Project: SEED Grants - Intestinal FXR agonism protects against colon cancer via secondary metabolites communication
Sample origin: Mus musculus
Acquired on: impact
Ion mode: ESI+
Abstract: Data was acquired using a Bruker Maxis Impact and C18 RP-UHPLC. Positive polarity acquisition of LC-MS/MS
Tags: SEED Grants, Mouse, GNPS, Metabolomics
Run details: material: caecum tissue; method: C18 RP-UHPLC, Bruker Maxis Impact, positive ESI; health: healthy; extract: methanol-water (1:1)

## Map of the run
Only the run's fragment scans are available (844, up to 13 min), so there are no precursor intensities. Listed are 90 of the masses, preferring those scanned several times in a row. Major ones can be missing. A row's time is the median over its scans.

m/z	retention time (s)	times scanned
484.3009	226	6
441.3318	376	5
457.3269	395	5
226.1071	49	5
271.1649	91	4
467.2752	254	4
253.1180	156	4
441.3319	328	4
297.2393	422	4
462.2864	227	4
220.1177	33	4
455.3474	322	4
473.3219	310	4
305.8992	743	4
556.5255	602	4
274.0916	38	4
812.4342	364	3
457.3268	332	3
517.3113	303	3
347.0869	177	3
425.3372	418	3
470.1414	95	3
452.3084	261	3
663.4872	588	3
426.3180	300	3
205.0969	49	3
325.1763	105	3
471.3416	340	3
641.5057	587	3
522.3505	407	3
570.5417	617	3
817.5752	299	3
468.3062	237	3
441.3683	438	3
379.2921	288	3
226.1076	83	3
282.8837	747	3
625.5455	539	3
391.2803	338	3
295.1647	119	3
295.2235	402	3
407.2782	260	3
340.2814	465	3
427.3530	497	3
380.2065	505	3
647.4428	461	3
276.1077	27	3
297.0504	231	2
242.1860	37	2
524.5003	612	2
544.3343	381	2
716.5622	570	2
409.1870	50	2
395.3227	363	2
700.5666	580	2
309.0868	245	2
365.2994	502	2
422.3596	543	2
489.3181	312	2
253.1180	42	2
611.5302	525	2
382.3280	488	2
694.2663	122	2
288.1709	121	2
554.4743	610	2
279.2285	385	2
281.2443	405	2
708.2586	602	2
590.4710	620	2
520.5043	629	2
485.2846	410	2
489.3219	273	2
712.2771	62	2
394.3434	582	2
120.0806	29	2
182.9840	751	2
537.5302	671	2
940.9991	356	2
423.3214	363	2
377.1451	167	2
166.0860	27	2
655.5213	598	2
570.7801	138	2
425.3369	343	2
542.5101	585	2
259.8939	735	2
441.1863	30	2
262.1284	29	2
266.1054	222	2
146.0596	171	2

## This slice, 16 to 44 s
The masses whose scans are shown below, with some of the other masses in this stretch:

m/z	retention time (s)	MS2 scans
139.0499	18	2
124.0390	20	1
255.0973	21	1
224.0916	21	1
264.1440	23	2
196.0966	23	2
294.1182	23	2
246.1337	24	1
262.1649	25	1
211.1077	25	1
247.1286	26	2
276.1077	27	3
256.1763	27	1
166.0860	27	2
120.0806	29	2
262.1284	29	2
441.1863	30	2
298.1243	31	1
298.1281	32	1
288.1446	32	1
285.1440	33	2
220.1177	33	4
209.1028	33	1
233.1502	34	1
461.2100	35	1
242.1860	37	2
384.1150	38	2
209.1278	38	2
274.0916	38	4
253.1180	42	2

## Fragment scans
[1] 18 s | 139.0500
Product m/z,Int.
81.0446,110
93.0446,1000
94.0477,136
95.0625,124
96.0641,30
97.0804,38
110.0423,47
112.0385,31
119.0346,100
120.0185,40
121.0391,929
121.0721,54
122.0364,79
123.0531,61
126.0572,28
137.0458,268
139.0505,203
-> [M+H]+ of C6H6N2O2, probably Urocanic acid, O=C(O)C=Cc1cnc[nH]1. A better scan would help confirm this. Confidence 0.78.
Annotated peaks: 81.0446: C4H5N2+ loss of C2H2O2; 93.0446: C5H5N2+ loss of CH2O2; 121.0391: C6H5N2O+ loss of H2O
Possible structures for C6H6N2O2 [M+H]+ (probability): 78% Urocanic acid, O=C(O)C=Cc1cnc[nH]1; 6% 2-(1H-pyrimidin-6-ylidene)acetic acid, O=C(O)C=C1C=CN=CN1; 16% other

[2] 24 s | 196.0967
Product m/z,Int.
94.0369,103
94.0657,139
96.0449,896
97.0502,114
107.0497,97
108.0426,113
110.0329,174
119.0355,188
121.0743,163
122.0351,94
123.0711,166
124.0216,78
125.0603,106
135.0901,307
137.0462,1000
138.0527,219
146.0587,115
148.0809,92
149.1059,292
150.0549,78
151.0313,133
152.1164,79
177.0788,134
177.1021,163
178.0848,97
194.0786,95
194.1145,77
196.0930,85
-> Tentative composition C10H14NO3+. Confidence 0.54.
Annotated peaks: 94.0657: C6H8N+; 96.0449: C5H6NO+; 107.0497: C7H7O+ loss of C3H7NO2; 108.0426: C6H6NO+ loss of C4H8O2; 125.0603: C7H9O2+ loss of C3H5NO; 138.0527: C7H8NO2+ loss of C3H6O; 146.0587: C9H8NO+; 150.0549: C8H8NO2+ loss of C2H6O; 178.0848: C10H12NO2+ loss of H2O

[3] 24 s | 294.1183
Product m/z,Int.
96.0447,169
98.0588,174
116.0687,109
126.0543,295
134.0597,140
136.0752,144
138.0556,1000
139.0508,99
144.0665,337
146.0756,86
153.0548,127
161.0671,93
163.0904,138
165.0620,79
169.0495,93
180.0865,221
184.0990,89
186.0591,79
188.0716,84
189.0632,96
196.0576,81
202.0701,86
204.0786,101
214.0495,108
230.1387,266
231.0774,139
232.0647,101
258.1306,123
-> Tentatively N-Acetylmuramic Acid, CC(=O)NC1C(O)OC(CO)C(O)C1OC(C)C(=O)O (C11H19NO8, [M+H]+). Confidence 0.58.
Annotated peaks: 96.0447: C5H6NO+; 98.0588: C5H8NO+; 116.0687: C5H10NO2+; 126.0543: C6H8NO2+; 134.0597: C8H8NO+; 136.0752: C8H10NO+; 138.0556: C7H8NO2+; 144.0665: C6H10NO3+; 153.0548: C8H9O3+; 169.0495: C8H9O4+; 180.0865: C6H14NO5+; 186.0591: C4H12NO7+; 196.0576: C9H10NO4+; 202.0701: C8H12NO5+ loss of C3H8O3
Possible structures for C11H19NO8 [M+H]+ (probability): 66% N-Acetylmuramic Acid, CC(=O)NC1C(O)OC(CO)C(O)C1OC(C)C(=O)O; 5% 2-Acetamido-4-O-(1-carboxyethyl)-2-deoxyglucose, CC(=O)NC1C(O)OC(CO)C(OC(C)C(=O)O)C1O; 29% other

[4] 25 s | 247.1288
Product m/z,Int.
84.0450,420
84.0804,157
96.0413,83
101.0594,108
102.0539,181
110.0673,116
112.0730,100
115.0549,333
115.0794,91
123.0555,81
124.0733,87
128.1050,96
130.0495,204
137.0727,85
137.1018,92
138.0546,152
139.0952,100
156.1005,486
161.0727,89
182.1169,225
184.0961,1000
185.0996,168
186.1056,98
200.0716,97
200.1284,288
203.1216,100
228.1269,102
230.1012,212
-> Tentative composition C10H19N2O5+. Confidence 0.52.
Annotated peaks: 84.0450: C4H6NO+; 84.0804: C5H10N+; 101.0594: C5H9O2+; 102.0539: C4H8NO2+; 115.0549: C9H7+; 123.0555: C6H7N2O+; 124.0733: C7H10NO+; 128.1050: C7H14NO+; 130.0495: C5H8NO3+; 138.0546: C7H8NO2+; 156.1005: C8H14NO2+ loss of C2H5NO3; 184.0961: C9H14NO3+ loss of CH5NO2; 230.1012: C10H16NO5+ loss of NH3
Possible structures for C10H18N2O5 [M+H]+ (probability): 23% gamma-glutamylvaline, CC(C)C(NC(=O)CCC(N)C(=O)O)C(=O)O; 4% Boc-Gln-OH, CC(C)(C)OC(=O)NC(CCC(N)=O)C(=O)O; 73% other

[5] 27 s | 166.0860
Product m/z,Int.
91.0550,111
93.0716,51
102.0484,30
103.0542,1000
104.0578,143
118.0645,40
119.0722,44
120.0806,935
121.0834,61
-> Tentatively Phenylalanine, NC(Cc1ccccc1)C(=O)O or a related isomer (C9H11NO2, [M+H]+). Confidence 0.54.
Annotated peaks: 91.0550: C7H7+ loss of C2H5NO2; 103.0542: C8H7+ loss of CH5NO2; 120.0806: C8H10N+ loss of CH2O2
Possible structures for C9H11NO2 [M+H]+ (probability): 36% Phenylalanine, NC(Cc1ccccc1)C(=O)O; 64% other

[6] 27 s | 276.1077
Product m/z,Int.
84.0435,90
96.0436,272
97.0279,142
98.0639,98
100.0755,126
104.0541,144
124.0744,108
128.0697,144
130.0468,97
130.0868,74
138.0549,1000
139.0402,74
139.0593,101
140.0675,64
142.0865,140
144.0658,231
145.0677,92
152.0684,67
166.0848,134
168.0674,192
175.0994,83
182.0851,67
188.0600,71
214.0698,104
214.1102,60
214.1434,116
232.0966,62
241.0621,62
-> Tentative composition C11H18NO7+. Confidence 0.74.
Annotated peaks: 84.0435: C4H6NO+; 96.0436: C5H6NO+; 97.0279: C5H5O2+; 100.0755: C5H10NO+; 124.0744: C7H10NO+; 128.0697: C6H10NO2+; 130.0868: C6H12NO2+; 138.0549: C7H8NO2+; 142.0865: C7H12NO2+; 144.0658: C6H10NO3+; 152.0684: C8H10NO2+; 166.0848: C9H12NO2+; 214.0698: C9H12NO5+ loss of C2H6O2

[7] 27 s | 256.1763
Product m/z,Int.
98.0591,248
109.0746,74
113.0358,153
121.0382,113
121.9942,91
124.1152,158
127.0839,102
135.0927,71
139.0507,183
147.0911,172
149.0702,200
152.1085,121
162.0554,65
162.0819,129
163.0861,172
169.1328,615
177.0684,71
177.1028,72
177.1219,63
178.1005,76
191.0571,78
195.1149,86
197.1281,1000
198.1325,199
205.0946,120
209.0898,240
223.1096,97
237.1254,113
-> Tentative composition C11H22N5O2+. A better scan would help confirm this. Confidence 0.66.
Annotated peaks: 98.0591: C5H8NO+; 109.0746: C6H9N2+; 113.0358: C4H5N2O2+; 121.0382: C6H5N2O+; 135.0927: C8H11N2+; 139.0507: C6H7N2O2+; 147.0911: C9H11N2+; 149.0702: C8H9N2O+; 163.0861: C9H11N2O+; 169.1328: C9H17N2O+ loss of C2H5N3O; 177.1028: C10H13N2O+; 197.1281: C10H17N2O2+ loss of CH5N3
Possible structures for C11H21N5O2 [M+H]+ (probability): 7% CC(C)C1NC(=O)C(CCCNC(=N)N)NC1=O (in silico); 3% CC1CC(C(N)=O)NC(=O)C1CCCN=C(N)N; 90% other

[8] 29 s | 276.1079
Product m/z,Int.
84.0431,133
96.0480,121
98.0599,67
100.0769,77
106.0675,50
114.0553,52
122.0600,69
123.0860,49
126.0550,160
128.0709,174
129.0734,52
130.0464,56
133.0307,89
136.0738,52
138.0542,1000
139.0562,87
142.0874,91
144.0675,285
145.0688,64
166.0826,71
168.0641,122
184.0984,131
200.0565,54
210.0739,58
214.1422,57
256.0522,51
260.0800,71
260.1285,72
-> Tentative composition C11H18NO7+. Confidence 0.84. Likely class: Organooxygen compounds.
Annotated peaks: 84.0431: C4H6NO+; 98.0599: C5H8NO+; 100.0769: C5H10NO+; 114.0553: C5H8NO2+; 122.0600: C7H8NO+; 126.0550: C6H8NO2+; 128.0709: C6H10NO2+; 136.0738: C8H10NO+; 138.0542: C7H8NO2+; 142.0874: C7H12NO2+; 168.0641: C8H10NO3+; 200.0565: C8H10NO5+ loss of C3H8O2; 210.0739: C10H12NO4+

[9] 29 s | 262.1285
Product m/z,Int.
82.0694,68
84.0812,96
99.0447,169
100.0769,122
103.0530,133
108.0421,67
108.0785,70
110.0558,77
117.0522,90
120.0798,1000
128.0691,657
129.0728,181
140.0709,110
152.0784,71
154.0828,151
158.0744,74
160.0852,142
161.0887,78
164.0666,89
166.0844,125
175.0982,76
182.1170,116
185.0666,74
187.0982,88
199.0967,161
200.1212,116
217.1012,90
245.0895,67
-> The ion is C11H20NO6+. A better scan would help confirm this. Confidence 0.90.
Annotated peaks: 84.0812: C5H10N+; 99.0447: C5H7O2+; 100.0769: C5H10NO+; 103.0530: C8H7+; 108.0421: C6H6NO+; 108.0785: C7H10N+; 117.0522: C5H9O3+; 120.0798: C8H10N+; 128.0691: C6H10NO2+; 140.0709: C7H10NO2+; 166.0844: C9H12NO2+; 182.1170: C10H16NO2+ loss of CH4O4; 199.0967: C10H15O4+ loss of CH5NO2
Possible structures (probability): 13% COC1OC(C)C(NC(=O)C(O)CCO)C(O)C1O as [M+H-H2O]+; 3% COC1OC(C)C(OC(C)=O)C(NC(C)=O)C1O as [M+H]+; 84% other

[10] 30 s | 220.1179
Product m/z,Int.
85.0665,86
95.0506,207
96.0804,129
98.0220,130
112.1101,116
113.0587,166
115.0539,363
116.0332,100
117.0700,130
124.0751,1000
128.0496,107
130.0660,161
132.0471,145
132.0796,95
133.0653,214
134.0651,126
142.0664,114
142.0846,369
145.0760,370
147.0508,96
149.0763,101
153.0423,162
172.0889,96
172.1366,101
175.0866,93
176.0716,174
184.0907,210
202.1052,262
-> Tentatively pantothenic acid, CC(C)(CO)C(O)C(=O)NCCC(=O)O (C9H17NO5, [M+H]+). A better scan would help confirm this. Confidence 0.54.
Annotated peaks: 95.0506: C6H7O+; 96.0804: C6H10N+; 98.0220: C4H4NO2+; 112.1101: C7H14N+; 113.0587: C6H9O2+; 116.0332: C4H6NO3+; 124.0751: C7H10NO+; 130.0660: C9H8N+; 142.0846: C7H12NO2+ loss of C2H6O3; 202.1052: C9H16NO4+ loss of H2O
Possible structures for C9H17NO5 [M+H]+ (probability): 54% pantothenic acid, CC(C)(CO)C(O)C(=O)NCCC(=O)O; 46% other

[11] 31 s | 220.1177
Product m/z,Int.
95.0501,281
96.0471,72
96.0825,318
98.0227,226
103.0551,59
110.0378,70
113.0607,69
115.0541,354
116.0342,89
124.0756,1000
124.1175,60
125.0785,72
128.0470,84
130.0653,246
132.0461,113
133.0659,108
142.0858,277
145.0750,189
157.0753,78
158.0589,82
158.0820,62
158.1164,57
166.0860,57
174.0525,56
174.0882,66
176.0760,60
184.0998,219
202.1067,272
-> Tentatively pantothenic acid, CC(C)(CO)C(O)C(=O)NCCC(=O)O (C9H17NO5, [M+H]+). Confidence 0.58.
Annotated peaks: 95.0501: C6H7O+; 98.0227: C4H4NO2+; 103.0551: C8H7+; 113.0607: C6H9O2+; 116.0342: C4H6NO3+; 124.0756: C7H10NO+; 130.0653: C9H8N+; 142.0858: C7H12NO2+ loss of C2H6O3; 158.0820: C7H12NO3+ loss of C2H6O2; 158.1164: C8H16NO2+ loss of CH2O3; 166.0860: C9H12NO2+ loss of 3 H2O; 202.1067: C9H16NO4+ loss of H2O
Possible structures for C9H17NO5 [M+H]+ (probability): 58% pantothenic acid, CC(C)(CO)C(O)C(=O)NCCC(=O)O; 42% other

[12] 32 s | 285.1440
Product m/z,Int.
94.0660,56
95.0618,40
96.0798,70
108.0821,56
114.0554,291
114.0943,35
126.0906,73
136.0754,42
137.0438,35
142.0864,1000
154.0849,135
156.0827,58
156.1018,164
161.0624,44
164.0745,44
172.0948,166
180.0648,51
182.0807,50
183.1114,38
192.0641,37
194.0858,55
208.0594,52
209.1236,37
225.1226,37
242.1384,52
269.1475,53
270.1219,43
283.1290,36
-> Tentative composition C13H21N2O5+. A better scan would help confirm this. Confidence 0.73.
Annotated peaks: 94.0660: C6H8N+; 96.0798: C6H10N+; 108.0821: C7H10N+; 114.0554: C5H8NO2+; 126.0906: C7H12NO+; 136.0754: C8H10NO+; 142.0864: C7H12NO2+; 154.0849: C8H12NO2+; 156.1018: C8H14NO2+; 172.0948: C8H14NO3+; 180.0648: C9H10NO3+; 182.0807: C9H12NO3+; 208.0594: C10H10NO4+; 242.1384: C12H20NO4+ loss of HNCO

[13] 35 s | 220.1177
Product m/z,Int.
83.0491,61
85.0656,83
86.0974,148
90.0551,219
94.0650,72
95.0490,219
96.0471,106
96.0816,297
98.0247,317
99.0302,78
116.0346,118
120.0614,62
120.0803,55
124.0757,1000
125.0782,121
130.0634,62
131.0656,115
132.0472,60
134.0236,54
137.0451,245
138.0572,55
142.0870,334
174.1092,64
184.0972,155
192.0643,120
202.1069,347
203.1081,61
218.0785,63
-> [M+H]+ of C9H17NO5, probably pantothenic acid, CC(C)(CO)C(O)C(=O)NCCC(=O)O. Confidence 0.89.
Annotated peaks: 83.0491: C5H7O+; 85.0656: C5H9O+; 86.0974: C5H12N+; 90.0551: C3H8NO2+; 94.0650: C6H8N+; 95.0490: C6H7O+; 96.0816: C6H10N+; 98.0247: C4H4NO2+; 116.0346: C4H6NO3+ from *C(=O)NCCC(=O)O; 120.0803: C8H10N+; 124.0757: C7H10NO+; 130.0634: C9H8N+; 137.0451: C4H9O5+ loss of C5H9N; 142.0870: C7H12NO2+ loss of C2H6O3; 184.0972: C9H14NO3+ loss of 2 H2O; 202.1069: C9H16NO4+ loss of H2O
Possible structures for C9H17NO5 [M+H]+ (probability): 89% pantothenic acid, CC(C)(CO)C(O)C(=O)NCCC(=O)O; 11% other

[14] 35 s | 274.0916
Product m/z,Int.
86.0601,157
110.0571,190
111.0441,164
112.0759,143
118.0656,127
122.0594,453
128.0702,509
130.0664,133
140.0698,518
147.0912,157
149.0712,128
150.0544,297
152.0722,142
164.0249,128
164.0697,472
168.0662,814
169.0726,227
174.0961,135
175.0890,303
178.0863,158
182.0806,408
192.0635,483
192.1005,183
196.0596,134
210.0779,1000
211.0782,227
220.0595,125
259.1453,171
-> Tentative composition C11H16NO7+. A better scan would help confirm this. Confidence 0.73.
Annotated peaks: 86.0601: C4H8NO+; 111.0441: C6H7O2+; 112.0759: C6H10NO+; 118.0656: C8H8N+; 122.0594: C7H8NO+; 128.0702: C6H10NO2+; 130.0664: C9H8N+; 140.0698: C7H10NO2+; 150.0544: C8H8NO2+; 164.0697: C9H10NO2+; 168.0662: C8H10NO3+; 178.0863: C10H12NO2+ loss of CH4O5; 182.0806: C9H12NO3+ loss of C2H4O4; 192.0635: C10H10NO3+; 196.0596: C9H10NO4+ loss of C2H6O3; 220.0595: C11H10NO4+ loss of 3 H2O

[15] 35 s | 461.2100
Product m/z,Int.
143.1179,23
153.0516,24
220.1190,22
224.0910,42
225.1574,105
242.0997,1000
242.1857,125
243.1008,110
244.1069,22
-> Appears at about the same time as scan 13, and together they fit one molecule, C9H17NO5, as [M+H]+ there and [2M+Na]+ here. So this ion is probably C18H34N2NaO10+.
Annotated peaks: 242.1857: C15H25NNa+

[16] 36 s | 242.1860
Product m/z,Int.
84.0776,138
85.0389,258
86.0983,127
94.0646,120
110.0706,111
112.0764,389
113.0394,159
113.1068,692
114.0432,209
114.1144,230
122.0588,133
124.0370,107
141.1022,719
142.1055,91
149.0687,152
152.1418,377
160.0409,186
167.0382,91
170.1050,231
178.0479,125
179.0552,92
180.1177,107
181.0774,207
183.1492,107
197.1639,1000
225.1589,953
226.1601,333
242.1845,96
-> Ion C12H24N3O2+, likely [M+H]+ of C12H23N3O2; structure open. Confidence 0.78.
Annotated peaks: 85.0389: C3H5N2O+; 94.0646: C6H8N+; 110.0706: C5H8N3+; 112.0764: C6H10NO+; 113.0394: C9H5+; 113.1068: C6H13N2+; 122.0588: C7H8NO+; 124.0370: C6H6NO2+; 141.1022: C7H13N2O+; 152.1418: C10H18N+ loss of C2H6N2O2; 183.1492: C10H19N2O+ loss of C2H5NO; 197.1639: C11H21N2O+ loss of CH3NO; 225.1589: C12H21N2O2+ loss of NH3; 242.1845: C12H24N3O2+ precursor
Possible structures for C12H23N3O2 [M+H]+ (probability): 27% 3-(4-aminobutyl)-6-(2-methylpropyl)piperazine-2,5-dione, CC(C)CC1NC(=O)C(CCCCN)NC1=O; 8% 3-(4-aminobutyl)-6-[(2S)-butan-2-yl]piperazine-2,5-dione, CCC(C)C1NC(=O)C(CCCCN)NC1=O (in silico); 65% other

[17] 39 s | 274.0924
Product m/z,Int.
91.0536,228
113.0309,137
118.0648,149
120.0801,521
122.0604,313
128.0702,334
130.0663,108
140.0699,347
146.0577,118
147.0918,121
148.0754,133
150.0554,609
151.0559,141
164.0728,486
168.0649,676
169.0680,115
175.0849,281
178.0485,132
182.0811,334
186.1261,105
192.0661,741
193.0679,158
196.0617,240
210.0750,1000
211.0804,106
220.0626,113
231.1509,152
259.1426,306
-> Ion C11H16NO7+, likely [M+H]+ of C11H15NO7; structure open. Confidence 0.74.
Annotated peaks: 91.0536: C7H7+; 118.0648: C8H8N+; 120.0801: C8H10N+; 122.0604: C7H8NO+; 128.0702: C6H10NO2+; 130.0663: C9H8N+; 140.0699: C7H10NO2+; 146.0577: C9H8NO+; 148.0754: C9H10NO+; 150.0554: C8H8NO2+; 168.0649: C8H10NO3+; 178.0485: C9H8NO3+; 182.0811: C9H12NO3+ loss of C2H4O4; 192.0661: C10H10NO3+; 196.0617: C9H10NO4+ loss of C2H6O3; 210.0750: C10H12NO4+ loss of CH2O2 + H2O

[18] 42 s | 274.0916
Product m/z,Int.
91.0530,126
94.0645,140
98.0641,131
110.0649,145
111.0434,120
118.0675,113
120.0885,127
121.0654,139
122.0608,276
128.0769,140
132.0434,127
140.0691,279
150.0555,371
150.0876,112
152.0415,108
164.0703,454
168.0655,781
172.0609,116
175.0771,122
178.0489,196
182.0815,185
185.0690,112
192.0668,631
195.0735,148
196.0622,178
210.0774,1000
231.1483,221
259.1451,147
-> Ion C11H16NO7+, likely [M+H]+ of C11H15NO7; structure open. A better scan would help confirm this. Confidence 0.71.
Annotated peaks: 91.0530: C7H7+; 94.0645: C6H8N+; 111.0434: C6H7O2+; 121.0654: C8H9O+; 122.0608: C7H8NO+; 132.0434: C8H6NO+; 140.0691: C7H10NO2+; 150.0555: C8H8NO2+; 164.0703: C9H10NO2+; 168.0655: C8H10NO3+; 172.0609: C7H10NO4+; 178.0489: C9H8NO3+; 182.0815: C9H12NO3+ loss of C2H4O4; 192.0668: C10H10NO3+; 210.0774: C10H12NO4+ loss of CH2O2 + H2O

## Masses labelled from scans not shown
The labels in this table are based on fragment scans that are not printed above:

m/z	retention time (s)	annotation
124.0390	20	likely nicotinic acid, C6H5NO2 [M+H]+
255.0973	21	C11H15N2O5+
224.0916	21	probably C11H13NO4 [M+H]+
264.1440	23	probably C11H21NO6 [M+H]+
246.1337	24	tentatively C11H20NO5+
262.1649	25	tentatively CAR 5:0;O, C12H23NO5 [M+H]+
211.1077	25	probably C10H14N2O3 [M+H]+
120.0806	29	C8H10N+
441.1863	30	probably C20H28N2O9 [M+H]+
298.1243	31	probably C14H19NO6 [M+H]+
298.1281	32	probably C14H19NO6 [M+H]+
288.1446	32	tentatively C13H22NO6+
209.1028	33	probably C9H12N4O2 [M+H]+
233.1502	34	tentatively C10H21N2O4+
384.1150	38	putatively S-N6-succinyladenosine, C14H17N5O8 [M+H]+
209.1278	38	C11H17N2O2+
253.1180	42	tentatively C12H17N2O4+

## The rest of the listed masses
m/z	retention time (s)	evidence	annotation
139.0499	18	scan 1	likely Urocanic acid, C6H6N2O2 [M+H]+
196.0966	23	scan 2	tentatively C10H14NO3+
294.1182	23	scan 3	tentatively N-Acetylmuramic Acid, C11H19NO8 [M+H]+
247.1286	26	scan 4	tentatively C10H19N2O5+
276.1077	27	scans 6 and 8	tentatively C11H18NO7+
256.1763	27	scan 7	tentatively C11H22N5O2+
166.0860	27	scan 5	tentatively Phenylalanine or an isomer, C9H11NO2 [M+H]+
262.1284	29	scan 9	probably C11H20NO6+
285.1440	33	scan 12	tentatively C13H21N2O5+
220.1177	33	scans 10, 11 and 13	likely pantothenic acid, C9H17NO5 [M+H]+
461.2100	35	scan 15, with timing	probably [2M+Na]+ of the molecule that gives 220.1177 (likely pantothenic acid)
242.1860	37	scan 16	probably C12H23N3O2 [M+H]+
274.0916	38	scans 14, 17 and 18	probably C11H15NO7 [M+H]+

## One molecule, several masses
- At 33 s, 2 masses probably come from one molecule, likely pantothenic acid (C9H17NO5): 220.1177 [M+H]+ and 461.2100 [2M+Na]+.